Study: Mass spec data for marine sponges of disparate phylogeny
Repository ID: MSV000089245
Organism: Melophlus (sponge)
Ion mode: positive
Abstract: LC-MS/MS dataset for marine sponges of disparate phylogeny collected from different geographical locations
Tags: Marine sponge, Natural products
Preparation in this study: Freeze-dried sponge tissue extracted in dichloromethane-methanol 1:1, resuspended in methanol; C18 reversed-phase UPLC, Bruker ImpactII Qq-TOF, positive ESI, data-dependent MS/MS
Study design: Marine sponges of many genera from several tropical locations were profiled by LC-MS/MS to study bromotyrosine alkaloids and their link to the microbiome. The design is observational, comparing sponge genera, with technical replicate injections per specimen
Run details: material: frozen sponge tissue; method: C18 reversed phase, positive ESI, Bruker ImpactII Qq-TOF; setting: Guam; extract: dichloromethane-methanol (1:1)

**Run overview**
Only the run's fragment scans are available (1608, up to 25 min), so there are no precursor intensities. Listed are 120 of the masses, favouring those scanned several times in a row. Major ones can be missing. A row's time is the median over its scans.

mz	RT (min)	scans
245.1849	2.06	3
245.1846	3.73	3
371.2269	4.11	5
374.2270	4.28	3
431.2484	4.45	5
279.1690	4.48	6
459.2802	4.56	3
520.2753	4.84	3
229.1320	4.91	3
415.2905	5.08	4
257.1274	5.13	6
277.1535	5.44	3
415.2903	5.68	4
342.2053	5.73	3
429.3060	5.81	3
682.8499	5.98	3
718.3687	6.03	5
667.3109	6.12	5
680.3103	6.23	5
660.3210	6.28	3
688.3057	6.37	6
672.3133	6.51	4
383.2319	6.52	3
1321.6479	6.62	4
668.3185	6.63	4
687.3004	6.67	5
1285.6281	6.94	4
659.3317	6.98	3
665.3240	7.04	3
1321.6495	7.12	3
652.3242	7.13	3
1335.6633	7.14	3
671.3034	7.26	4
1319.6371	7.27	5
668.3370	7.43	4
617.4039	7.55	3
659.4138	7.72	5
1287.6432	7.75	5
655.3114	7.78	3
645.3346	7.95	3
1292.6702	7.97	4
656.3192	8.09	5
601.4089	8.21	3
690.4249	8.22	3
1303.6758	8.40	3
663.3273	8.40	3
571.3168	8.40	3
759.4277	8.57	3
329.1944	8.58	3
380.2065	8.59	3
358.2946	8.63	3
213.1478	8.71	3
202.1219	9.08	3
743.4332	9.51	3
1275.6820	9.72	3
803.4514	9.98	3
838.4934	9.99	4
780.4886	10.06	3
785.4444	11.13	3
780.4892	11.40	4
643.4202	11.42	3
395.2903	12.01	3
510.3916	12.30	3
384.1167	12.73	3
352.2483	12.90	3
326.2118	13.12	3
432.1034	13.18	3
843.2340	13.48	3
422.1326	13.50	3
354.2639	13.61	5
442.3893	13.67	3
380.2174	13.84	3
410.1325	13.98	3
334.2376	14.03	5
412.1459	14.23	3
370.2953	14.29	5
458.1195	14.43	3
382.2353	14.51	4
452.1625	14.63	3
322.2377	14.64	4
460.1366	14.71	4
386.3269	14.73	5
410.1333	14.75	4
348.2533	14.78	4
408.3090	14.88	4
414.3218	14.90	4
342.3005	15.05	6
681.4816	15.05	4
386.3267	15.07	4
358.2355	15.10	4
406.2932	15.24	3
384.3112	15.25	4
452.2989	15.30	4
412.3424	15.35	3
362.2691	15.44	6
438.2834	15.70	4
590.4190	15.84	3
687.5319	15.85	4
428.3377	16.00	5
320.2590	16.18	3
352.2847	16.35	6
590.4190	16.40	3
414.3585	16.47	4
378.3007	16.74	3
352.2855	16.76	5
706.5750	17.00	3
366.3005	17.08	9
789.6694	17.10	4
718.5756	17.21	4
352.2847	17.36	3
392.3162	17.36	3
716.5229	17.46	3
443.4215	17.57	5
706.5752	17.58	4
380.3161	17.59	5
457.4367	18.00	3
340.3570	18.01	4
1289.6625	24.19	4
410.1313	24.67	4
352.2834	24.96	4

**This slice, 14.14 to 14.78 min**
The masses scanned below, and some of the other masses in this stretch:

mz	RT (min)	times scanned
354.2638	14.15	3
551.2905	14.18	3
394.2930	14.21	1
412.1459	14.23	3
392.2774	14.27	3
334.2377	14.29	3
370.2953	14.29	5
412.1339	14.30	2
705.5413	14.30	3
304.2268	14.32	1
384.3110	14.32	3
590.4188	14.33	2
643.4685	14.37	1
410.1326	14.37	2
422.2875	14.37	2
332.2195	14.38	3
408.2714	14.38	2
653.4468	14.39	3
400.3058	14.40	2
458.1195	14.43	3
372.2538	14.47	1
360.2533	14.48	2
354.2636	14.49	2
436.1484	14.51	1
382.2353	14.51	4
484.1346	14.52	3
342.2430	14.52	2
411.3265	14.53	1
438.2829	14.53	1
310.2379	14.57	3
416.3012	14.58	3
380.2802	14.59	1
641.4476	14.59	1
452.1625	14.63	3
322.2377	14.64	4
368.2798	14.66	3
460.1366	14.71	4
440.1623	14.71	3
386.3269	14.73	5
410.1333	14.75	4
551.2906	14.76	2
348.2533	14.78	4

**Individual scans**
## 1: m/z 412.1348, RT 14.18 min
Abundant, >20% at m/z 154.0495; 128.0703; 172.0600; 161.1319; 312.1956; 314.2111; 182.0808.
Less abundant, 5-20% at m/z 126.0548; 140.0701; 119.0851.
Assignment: Low-mass fragments fit 161.1319 C12H17+, 119.0851 C9H11+. Tentative formulas, best first: C17H22N3O9+ 0.16; C23H20F2NO4+ 0.12; C20H23NNaO7+ 0.11. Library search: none.

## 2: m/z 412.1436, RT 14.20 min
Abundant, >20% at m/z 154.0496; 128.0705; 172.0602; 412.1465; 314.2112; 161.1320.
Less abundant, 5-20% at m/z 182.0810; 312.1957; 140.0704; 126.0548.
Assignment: Low-mass fragments fit 161.1320 C12H17+. No formula scored well. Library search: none.

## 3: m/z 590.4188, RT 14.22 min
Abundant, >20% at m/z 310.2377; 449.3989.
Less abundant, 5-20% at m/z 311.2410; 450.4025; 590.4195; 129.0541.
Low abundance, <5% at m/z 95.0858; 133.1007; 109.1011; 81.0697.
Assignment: A weak lead: LPE 26:2, C31H60NO7P, [M+H]+.
Peak assignments:
- 95.0858: C7H11+
- 129.0541: C6H9O3+
- 310.2377: C18H32NO3+
- 449.3989: C29H53O3+
- 590.4195: C31H61NO7P+ (precursor)

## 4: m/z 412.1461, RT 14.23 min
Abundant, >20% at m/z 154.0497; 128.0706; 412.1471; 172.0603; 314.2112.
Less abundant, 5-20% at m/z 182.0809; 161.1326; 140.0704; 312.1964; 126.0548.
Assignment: Low-mass fragments fit 161.1326 C12H17+. No formula scored well. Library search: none.

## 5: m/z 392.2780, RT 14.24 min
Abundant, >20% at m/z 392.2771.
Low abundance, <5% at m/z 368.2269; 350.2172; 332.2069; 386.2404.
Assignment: Ion formula C21H39NNaO4+; adduct and structure open. This ion alone may not settle the call.

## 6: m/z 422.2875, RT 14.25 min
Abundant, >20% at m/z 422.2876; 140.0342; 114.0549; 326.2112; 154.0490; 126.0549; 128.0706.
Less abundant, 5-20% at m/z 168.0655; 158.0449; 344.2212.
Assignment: Tentative formulas, best first: C24H40NO5+ 0.76. Under C24H40NO5+: assigned product ions: 344.2212 C21H30NO3+, 326.2112 C21H28NO2+, 168.0655 C8H10NO3+, 158.0449 C6H8NO4+, 154.0490 C7H8NO3+. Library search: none.

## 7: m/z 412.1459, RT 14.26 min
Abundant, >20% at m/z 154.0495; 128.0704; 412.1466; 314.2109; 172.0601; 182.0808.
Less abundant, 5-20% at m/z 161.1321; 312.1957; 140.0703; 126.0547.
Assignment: Low-mass fragments fit 161.1321 C12H17+. No formula scored well. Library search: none.

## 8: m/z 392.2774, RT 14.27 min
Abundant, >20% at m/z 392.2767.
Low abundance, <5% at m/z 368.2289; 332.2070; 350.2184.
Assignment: Ion formula C21H39NNaO4+; adduct and structure open. This ion alone may not settle the call.

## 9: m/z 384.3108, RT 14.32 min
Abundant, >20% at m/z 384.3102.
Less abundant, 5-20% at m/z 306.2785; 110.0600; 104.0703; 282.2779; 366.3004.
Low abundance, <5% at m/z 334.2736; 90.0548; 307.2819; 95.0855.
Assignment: Ion formula C22H42NO4+; adduct and structure open.
Peak assignments:
- 90.0548: C3H8NO2+
- 95.0855: C7H11+
- 104.0703: C4H10NO2+
- 110.0600: C6H8NO+
- 282.2779: C18H36NO+
- 306.2785: C20H36NO+
- 334.2736: C21H36NO2+
- 366.3004: C22H40NO3+
- 384.3102: C22H42NO4+ (precursor)

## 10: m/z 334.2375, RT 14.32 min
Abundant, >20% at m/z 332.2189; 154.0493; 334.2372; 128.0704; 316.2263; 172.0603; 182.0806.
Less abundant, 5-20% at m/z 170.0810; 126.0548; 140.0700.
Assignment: Ion formula C20H32NO3+; adduct and structure open.
Peak assignments:
- 126.0548: C6H8NO2+
- 128.0704: C6H10NO2+
- 140.0700: C7H10NO2+
- 154.0493: C7H8NO3+
- 170.0810: C8H12NO3+
- 182.0806: C9H12NO3+
- 316.2263: C20H30NO2+
- 334.2372: C20H32NO3+ (precursor)

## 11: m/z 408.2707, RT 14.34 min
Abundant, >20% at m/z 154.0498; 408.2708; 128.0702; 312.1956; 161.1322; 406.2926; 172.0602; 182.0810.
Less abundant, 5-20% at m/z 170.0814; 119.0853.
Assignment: Low-mass fragments fit 161.1322 C12H17+, 119.0853 C9H11+. Tentative formulas, best first: C23H38NO5+ 0.27. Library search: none.

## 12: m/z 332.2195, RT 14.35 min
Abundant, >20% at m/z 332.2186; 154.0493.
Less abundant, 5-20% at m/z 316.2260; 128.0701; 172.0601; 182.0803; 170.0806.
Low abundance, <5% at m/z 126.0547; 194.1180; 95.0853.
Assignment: Tentatively CCCCCCCCCCCC(=O)c1c(O)c(C)n(C)c1O or a related isomer (C18H31NO3, [M+Na]+). This ion alone may not settle the call.
Peak assignments:
- 95.0853: C7H11+
- 126.0547: C6H8NO2+
- 128.0701: C6H10NO2+
- 154.0493: C7H8NO3+
- 170.0806: C8H12NO3+
- 182.0803: C9H12NO3+
- 194.1180: C11H16NO2+
- 332.2186: C18H31NNaO3+ (precursor)

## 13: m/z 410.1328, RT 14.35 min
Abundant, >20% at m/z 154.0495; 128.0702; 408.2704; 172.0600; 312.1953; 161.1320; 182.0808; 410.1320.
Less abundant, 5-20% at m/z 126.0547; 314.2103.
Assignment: Low-mass fragments fit 161.1320 C12H17+. No formula scored well. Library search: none.

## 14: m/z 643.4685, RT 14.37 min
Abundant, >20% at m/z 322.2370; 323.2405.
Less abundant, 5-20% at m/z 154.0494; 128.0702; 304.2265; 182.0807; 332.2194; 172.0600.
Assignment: Possibly a dimer of the ion at 322.2370. Tentative formulas, best first: C38H63N2O6+ 0.10. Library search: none.

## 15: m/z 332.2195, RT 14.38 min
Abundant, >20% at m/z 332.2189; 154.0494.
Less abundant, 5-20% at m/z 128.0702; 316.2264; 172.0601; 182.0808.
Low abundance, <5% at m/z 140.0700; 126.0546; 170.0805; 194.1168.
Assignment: Tentatively CCCCCCCCCCCC(=O)c1c(O)c(C)n(C)c1O or a related isomer (C18H31NO3, [M+Na]+). This ion alone may not settle the call.
Peak assignments:
- 126.0546: C6H8NO2+
- 128.0702: C6H10NO2+
- 140.0700: C7H10NO2+
- 154.0494: C7H8NO3+
- 170.0805: C8H12NO3+
- 182.0808: C9H12NO3+
- 194.1168: C11H16NO2+
- 332.2189: C18H31NNaO3+ (precursor)

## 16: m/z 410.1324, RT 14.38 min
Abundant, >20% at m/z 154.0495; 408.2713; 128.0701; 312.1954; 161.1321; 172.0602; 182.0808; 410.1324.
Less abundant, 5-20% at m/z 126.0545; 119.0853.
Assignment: Low-mass fragments fit 161.1321 C12H17+, 119.0853 C9H11+. No formula scored well. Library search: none.

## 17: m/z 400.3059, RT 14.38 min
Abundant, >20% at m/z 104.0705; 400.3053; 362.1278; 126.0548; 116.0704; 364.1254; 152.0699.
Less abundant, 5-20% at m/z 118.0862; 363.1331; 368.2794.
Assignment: Ion formula probably C22H42NO5+.
Peak assignments:
- 104.0705: C4H10NO2+
- 116.0704: C5H10NO2+
- 118.0862: C5H12NO2+
- 126.0548: C6H8NO2+
- 152.0699: C8H10NO2+
- 368.2794: C21H38NO4+
- 400.3053: C22H42NO5+ (precursor)

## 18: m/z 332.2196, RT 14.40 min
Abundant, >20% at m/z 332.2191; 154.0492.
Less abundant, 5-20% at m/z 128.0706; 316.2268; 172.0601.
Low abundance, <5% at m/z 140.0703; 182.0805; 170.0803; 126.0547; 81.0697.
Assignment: Tentatively CCCCCCCCCCCC(=O)c1c(O)c(C)n(C)c1O or a related isomer (C18H31NO3, [M+Na]+). This ion alone may not settle the call.
Peak assignments:
- 81.0697: C6H9+
- 126.0547: C6H8NO2+
- 128.0706: C6H10NO2+
- 140.0703: C7H10NO2+
- 154.0492: C7H8NO3+
- 170.0803: C8H12NO3+
- 182.0805: C9H12NO3+
- 332.2191: C18H31NNaO3+ (precursor)

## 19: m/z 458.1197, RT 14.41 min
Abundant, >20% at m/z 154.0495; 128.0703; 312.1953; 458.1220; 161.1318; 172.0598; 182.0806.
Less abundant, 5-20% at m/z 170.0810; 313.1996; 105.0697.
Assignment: Low-mass fragments fit 161.1318 C12H17+, 105.0697 C8H9+. No formula scored well. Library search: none.

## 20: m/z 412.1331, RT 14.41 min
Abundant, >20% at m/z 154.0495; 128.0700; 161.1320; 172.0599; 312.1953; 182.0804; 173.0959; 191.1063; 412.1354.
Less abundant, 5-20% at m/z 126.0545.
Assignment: Low-mass fragments fit 161.1320 C12H17+. Tentative formulas, best first: C17H22N3O9+ 0.21. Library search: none.

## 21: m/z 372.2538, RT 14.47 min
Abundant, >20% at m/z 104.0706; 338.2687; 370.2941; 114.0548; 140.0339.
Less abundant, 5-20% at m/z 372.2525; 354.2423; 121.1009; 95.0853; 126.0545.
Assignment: Ion C23H34NO3+, likely [M+H]+ of C23H33NO3; structure open.
Peak assignments:
- 95.0853: C7H11+
- 104.0706: C4H10NO2+
- 114.0548: C5H8NO2+
- 121.1009: C9H13+
- 126.0545: C6H8NO2+
- 140.0339: C6H6NO3+
- 354.2423: C23H32NO2+
- 372.2525: C23H34NO3+ (precursor)

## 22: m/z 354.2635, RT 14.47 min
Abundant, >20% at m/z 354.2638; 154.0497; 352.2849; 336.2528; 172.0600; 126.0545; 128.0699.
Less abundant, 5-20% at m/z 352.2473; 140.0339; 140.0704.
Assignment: Ion C20H36NO4+, likely [M+H]+ of C20H35NO4; structure open.
Peak assignments:
- 126.0545: C6H8NO2+
- 128.0699: C6H10NO2+
- 140.0339: C6H6NO3+
- 140.0704: C7H10NO2+
- 154.0497: C7H8NO3+
- 172.0600: C7H10NO4+
- 336.2528: C20H34NO3+
- 354.2638: C20H36NO4+ (precursor)

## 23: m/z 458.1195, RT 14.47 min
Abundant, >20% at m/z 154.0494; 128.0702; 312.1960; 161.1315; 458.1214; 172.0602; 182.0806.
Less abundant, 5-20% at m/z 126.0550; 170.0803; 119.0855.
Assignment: Low-mass fragments fit 161.1315 C12H17+, 119.0855 C9H11+. No formula scored well. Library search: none.

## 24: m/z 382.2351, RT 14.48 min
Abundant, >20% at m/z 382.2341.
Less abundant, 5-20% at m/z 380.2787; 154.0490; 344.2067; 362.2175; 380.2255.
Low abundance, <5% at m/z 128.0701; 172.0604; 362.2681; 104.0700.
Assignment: Ion formula C22H33NNaO3+; adduct and structure open. This ion alone may not settle the call.

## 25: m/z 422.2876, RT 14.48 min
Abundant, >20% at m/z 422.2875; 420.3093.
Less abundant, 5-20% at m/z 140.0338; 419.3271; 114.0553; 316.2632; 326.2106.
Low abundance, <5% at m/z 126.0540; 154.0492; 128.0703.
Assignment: Low-mass fragments fit 140.0338 C6H6NO3+, 114.0553 C5H8NO2+. No formula scored well. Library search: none.

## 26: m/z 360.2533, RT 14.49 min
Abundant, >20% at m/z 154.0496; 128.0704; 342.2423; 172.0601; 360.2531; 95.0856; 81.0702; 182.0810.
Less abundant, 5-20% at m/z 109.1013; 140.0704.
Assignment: Ion C22H34NO3+, likely [M+H]+ of C22H33NO3; structure open.
Peak assignments:
- 81.0702: C6H9+
- 95.0856: C7H11+
- 109.1013: C8H13+
- 128.0704: C6H10NO2+
- 140.0704: C7H10NO2+
- 154.0496: C7H8NO3+
- 182.0810: C9H12NO3+
- 342.2423: C22H32NO2+
- 360.2531: C22H34NO3+ (precursor)

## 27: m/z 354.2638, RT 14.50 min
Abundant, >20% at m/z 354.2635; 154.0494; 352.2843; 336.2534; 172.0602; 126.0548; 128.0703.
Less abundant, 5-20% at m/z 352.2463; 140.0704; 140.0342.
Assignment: Ion C20H36NO4+, likely [M+H]+ of C20H35NO4; structure open.
Peak assignments:
- 126.0548: C6H8NO2+
- 128.0703: C6H10NO2+
- 140.0342: C6H6NO3+
- 140.0704: C7H10NO2+
- 154.0494: C7H8NO3+
- 172.0602: C7H10NO4+
- 336.2534: C20H34NO3+
- 354.2635: C20H36NO4+ (precursor)

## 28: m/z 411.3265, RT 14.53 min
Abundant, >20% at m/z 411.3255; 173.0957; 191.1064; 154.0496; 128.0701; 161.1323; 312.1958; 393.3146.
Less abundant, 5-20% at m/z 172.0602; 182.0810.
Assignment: Ion C28H43O2+, likely [M+H]+ of C28H42O2; structure open. Class: Steroids and steroid derivatives.
Chance of each structure:
- C=C(CCC(C)C1CCC2C3=C(CCC21C)C1(C)CCC(O)CC1=CC3=O)C(C)C as [M+H]+ (in silico): 0.09
- Ergosterol peroxide, CC(C)C(C)C=CC(C)C1CCC2C1(C)CCC1C23C=CC2(CC(O)CCC12C)OO3 as [M+H-H2O]+: 0.04
- something else: 0.87
Peak assignments:
- 161.1323: C12H17+
- 173.0957: C12H13O+
- 191.1064: C12H15O2+
- 393.3146: C28H41O+
- 411.3255: C28H43O2+ (precursor)

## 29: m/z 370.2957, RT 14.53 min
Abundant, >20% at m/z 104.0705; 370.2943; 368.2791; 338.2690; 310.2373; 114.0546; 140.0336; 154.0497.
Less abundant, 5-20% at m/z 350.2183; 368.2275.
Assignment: Ion formula C21H40NO4+; adduct and structure open.
Peak assignments:
- 104.0705: C4H10NO2+
- 114.0546: C5H8NO2+
- 140.0336: C6H6NO3+
- 154.0497: C7H8NO3+
- 310.2373: C18H32NO3+
- 338.2690: C20H36NO3+
- 370.2943: C21H40NO4+ (precursor)

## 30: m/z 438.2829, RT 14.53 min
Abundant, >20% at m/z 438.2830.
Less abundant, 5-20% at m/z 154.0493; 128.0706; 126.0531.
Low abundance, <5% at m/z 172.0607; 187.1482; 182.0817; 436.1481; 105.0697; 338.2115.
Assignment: Ion formula probably C22H41NNaO6+. This ion alone may not settle the call.
Peak assignments:
- 105.0697: C8H9+
- 126.0531: C4H9NNaO2+
- 128.0706: C6H10NO2+
- 154.0493: C7H8NO3+
- 172.0607: C7H10NO4+
- 182.0817: C9H12NO3+
- 187.1482: C14H19+
- 438.2830: C22H41NNaO6+ (precursor)

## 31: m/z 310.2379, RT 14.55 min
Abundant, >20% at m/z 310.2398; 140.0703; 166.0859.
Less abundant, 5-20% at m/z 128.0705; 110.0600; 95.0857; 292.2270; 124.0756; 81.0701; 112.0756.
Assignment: [M+H]+ of C18H31NO3; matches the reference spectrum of CCCCCCCCCCCC(=O)c1c(O)c(C)n(C)c1O. Branching and double-bond position are not determined by this spectrum.
Peak assignments:
- 81.0701: C6H9+
- 95.0857: C7H11+
- 110.0600: C6H8NO+
- 112.0756: C6H10NO+
- 124.0756: C7H10NO+
- 128.0705: C6H10NO2+
- 140.0703: C7H10NO2+
- 166.0859: C9H12NO2+
- 292.2270: C18H30NO2+
- 310.2398: C18H32NO3+ (precursor)

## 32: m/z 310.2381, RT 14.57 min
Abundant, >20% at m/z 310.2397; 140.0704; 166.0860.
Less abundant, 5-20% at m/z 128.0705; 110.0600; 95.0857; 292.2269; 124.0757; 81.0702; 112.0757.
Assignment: Level 2: C18H31NO3 | [M+H]+ | CCCCCCCCCCCC(=O)c1c(O)c(C)n(C)c1O Chain, branch and double-bond positions are not determined.
Peak assignments:
- 81.0702: C6H9+
- 95.0857: C7H11+
- 110.0600: C6H8NO+
- 112.0757: C6H10NO+
- 124.0757: C7H10NO+
- 128.0705: C6H10NO2+
- 140.0704: C7H10NO2+
- 166.0860: C9H12NO2+
- 292.2269: C18H30NO2+
- 310.2397: C18H32NO3+ (precursor)

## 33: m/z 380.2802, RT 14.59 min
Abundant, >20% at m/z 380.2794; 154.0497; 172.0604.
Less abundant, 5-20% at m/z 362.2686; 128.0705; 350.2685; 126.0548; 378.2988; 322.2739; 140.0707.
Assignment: Ion C22H38NO4+, likely [M+H]+ of C22H37NO4; structure open.
Peak assignments:
- 126.0548: C6H8NO2+
- 128.0705: C6H10NO2+
- 140.0707: C7H10NO2+
- 154.0497: C7H8NO3+
- 172.0604: C7H10NO4+
- 322.2739: C20H36NO2+
- 350.2685: C21H36NO3+
- 362.2686: C22H36NO3+
- 380.2794: C22H38NO4+ (precursor)

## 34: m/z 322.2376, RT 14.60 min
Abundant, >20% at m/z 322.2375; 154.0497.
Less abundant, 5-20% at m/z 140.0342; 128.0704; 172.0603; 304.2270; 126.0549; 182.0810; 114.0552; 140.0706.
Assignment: Ion formula C19H32NO3+; adduct and structure open.
Peak assignments:
- 114.0552: C5H8NO2+
- 126.0549: C6H8NO2+
- 128.0704: C6H10NO2+
- 140.0342: C6H6NO3+
- 140.0706: C7H10NO2+
- 154.0497: C7H8NO3+
- 182.0810: C9H12NO3+
- 304.2270: C19H30NO2+
- 322.2375: C19H32NO3+ (precursor)

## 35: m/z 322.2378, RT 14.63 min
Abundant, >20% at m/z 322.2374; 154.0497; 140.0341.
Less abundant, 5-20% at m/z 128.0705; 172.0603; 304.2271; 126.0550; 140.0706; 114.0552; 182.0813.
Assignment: Ion formula C19H32NO3+; adduct and structure open.
Peak assignments:
- 114.0552: C5H8NO2+
- 126.0550: C6H8NO2+
- 128.0705: C6H10NO2+
- 140.0341: C6H6NO3+
- 140.0706: C7H10NO2+
- 154.0497: C7H8NO3+
- 182.0813: C9H12NO3+
- 304.2271: C19H30NO2+
- 322.2374: C19H32NO3+ (precursor)

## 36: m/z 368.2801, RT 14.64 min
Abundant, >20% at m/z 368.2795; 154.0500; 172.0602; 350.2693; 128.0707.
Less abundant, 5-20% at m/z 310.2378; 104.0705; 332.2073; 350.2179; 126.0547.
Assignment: Ion formula C21H38NO4+; adduct and structure open.
Peak assignments:
- 104.0705: C4H10NO2+
- 126.0547: C6H8NO2+
- 128.0707: C6H10NO2+
- 154.0500: C7H8NO3+
- 172.0602: C7H10NO4+
- 310.2378: C18H32NO3+
- 350.2693: C21H36NO3+
- 368.2795: C21H38NO4+ (precursor)

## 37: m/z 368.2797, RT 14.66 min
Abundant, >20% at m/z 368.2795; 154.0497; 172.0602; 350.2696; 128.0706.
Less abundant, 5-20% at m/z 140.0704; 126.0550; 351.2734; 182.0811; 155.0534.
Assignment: Ion formula C21H38NO4+; adduct and structure open.
Peak assignments:
- 126.0550: C6H8NO2+
- 128.0706: C6H10NO2+
- 140.0704: C7H10NO2+
- 154.0497: C7H8NO3+
- 172.0602: C7H10NO4+
- 182.0811: C9H12NO3+
- 350.2696: C21H36NO3+
- 368.2795: C21H38NO4+ (precursor)

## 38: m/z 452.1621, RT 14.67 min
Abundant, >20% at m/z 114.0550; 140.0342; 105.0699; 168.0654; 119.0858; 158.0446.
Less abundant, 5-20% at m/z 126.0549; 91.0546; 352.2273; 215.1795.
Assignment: Low-mass fragments fit 140.0342 C6H6NO3+, 119.0858 C9H11+, 114.0550 C5H8NO2+, 105.0699 C8H9+, 91.0546 C7H7+. Commonly read as 91.0546 (benzyl or tropylium), though other structures fit. Tentative formulas, best first: C24H26N3O4S+ 0.32; C25H27NO5P+ 0.10. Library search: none.

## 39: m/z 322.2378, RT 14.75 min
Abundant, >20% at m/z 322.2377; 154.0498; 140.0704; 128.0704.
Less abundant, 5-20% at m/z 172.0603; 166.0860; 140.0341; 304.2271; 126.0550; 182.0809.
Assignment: Ion C19H32NO3+, likely [M+H]+ of C19H31NO3; structure open.
Peak assignments:
- 126.0550: C6H8NO2+
- 128.0704: C6H10NO2+
- 140.0341: C6H6NO3+
- 140.0704: C7H10NO2+
- 154.0498: C7H8NO3+
- 166.0860: C9H12NO2+
- 182.0809: C9H12NO3+
- 304.2271: C19H30NO2+
- 322.2377: C19H32NO3+ (precursor)

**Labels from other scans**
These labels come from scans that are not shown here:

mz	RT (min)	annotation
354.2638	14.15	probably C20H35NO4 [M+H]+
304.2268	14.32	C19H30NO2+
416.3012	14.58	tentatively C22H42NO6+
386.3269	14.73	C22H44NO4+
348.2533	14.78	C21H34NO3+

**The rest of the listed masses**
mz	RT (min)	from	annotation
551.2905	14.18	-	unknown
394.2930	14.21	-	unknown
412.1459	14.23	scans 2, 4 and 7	unknown
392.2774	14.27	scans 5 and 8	probably C21H39NNaO4+
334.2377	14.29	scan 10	C20H32NO3+
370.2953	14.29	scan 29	C21H40NO4+
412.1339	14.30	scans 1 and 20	unknown
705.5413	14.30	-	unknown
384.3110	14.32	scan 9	C22H42NO4+
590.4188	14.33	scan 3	tentatively LPE 26:2, C31H60NO7P [M+H]+
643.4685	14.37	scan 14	unknown
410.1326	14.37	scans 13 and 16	unknown
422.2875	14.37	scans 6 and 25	unknown
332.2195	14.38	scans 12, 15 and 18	tentatively CCCCCCCCCCCC(=O)c1c(O)c(C)n(C)c1O or an isomer, C18H31NO3 [M+Na]+
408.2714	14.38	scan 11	unknown
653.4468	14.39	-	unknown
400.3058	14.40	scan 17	tentatively C22H42NO5+
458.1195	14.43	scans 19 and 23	unknown
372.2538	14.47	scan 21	probably C23H33NO3 [M+H]+
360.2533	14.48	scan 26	probably C22H33NO3 [M+H]+
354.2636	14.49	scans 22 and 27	probably C20H35NO4 [M+H]+
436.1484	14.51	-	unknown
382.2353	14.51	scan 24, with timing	probably [M+Na]+ of the molecule that gives 360.2533 (C22H33NO3)
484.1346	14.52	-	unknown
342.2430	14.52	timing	probably [M+H-H2O]+ of the molecule that gives 360.2533 (C22H33NO3)
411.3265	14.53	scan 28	probably C28H42O2 [M+H]+
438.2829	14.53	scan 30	tentatively C22H41NNaO6+
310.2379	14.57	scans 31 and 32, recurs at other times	putatively CCCCCCCCCCCC(=O)c1c(O)c(C)n(C)c1O or an isomer, C18H31NO3 [M+H]+ (perhaps background, or a peak's tail)
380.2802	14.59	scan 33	probably C22H37NO4 [M+H]+
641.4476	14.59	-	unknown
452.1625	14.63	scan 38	unknown
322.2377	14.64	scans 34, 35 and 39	probably C19H31NO3 [M+H]+
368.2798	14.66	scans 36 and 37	C21H38NO4+
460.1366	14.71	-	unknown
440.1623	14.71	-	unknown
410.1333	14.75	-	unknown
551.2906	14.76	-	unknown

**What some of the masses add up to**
- At 14.48 min, 3 masses probably come from one molecule, C22H33NO3: 360.2533 [M+H]+, 382.2353 [M+Na]+ and 342.2430 [M+H-H2O]+.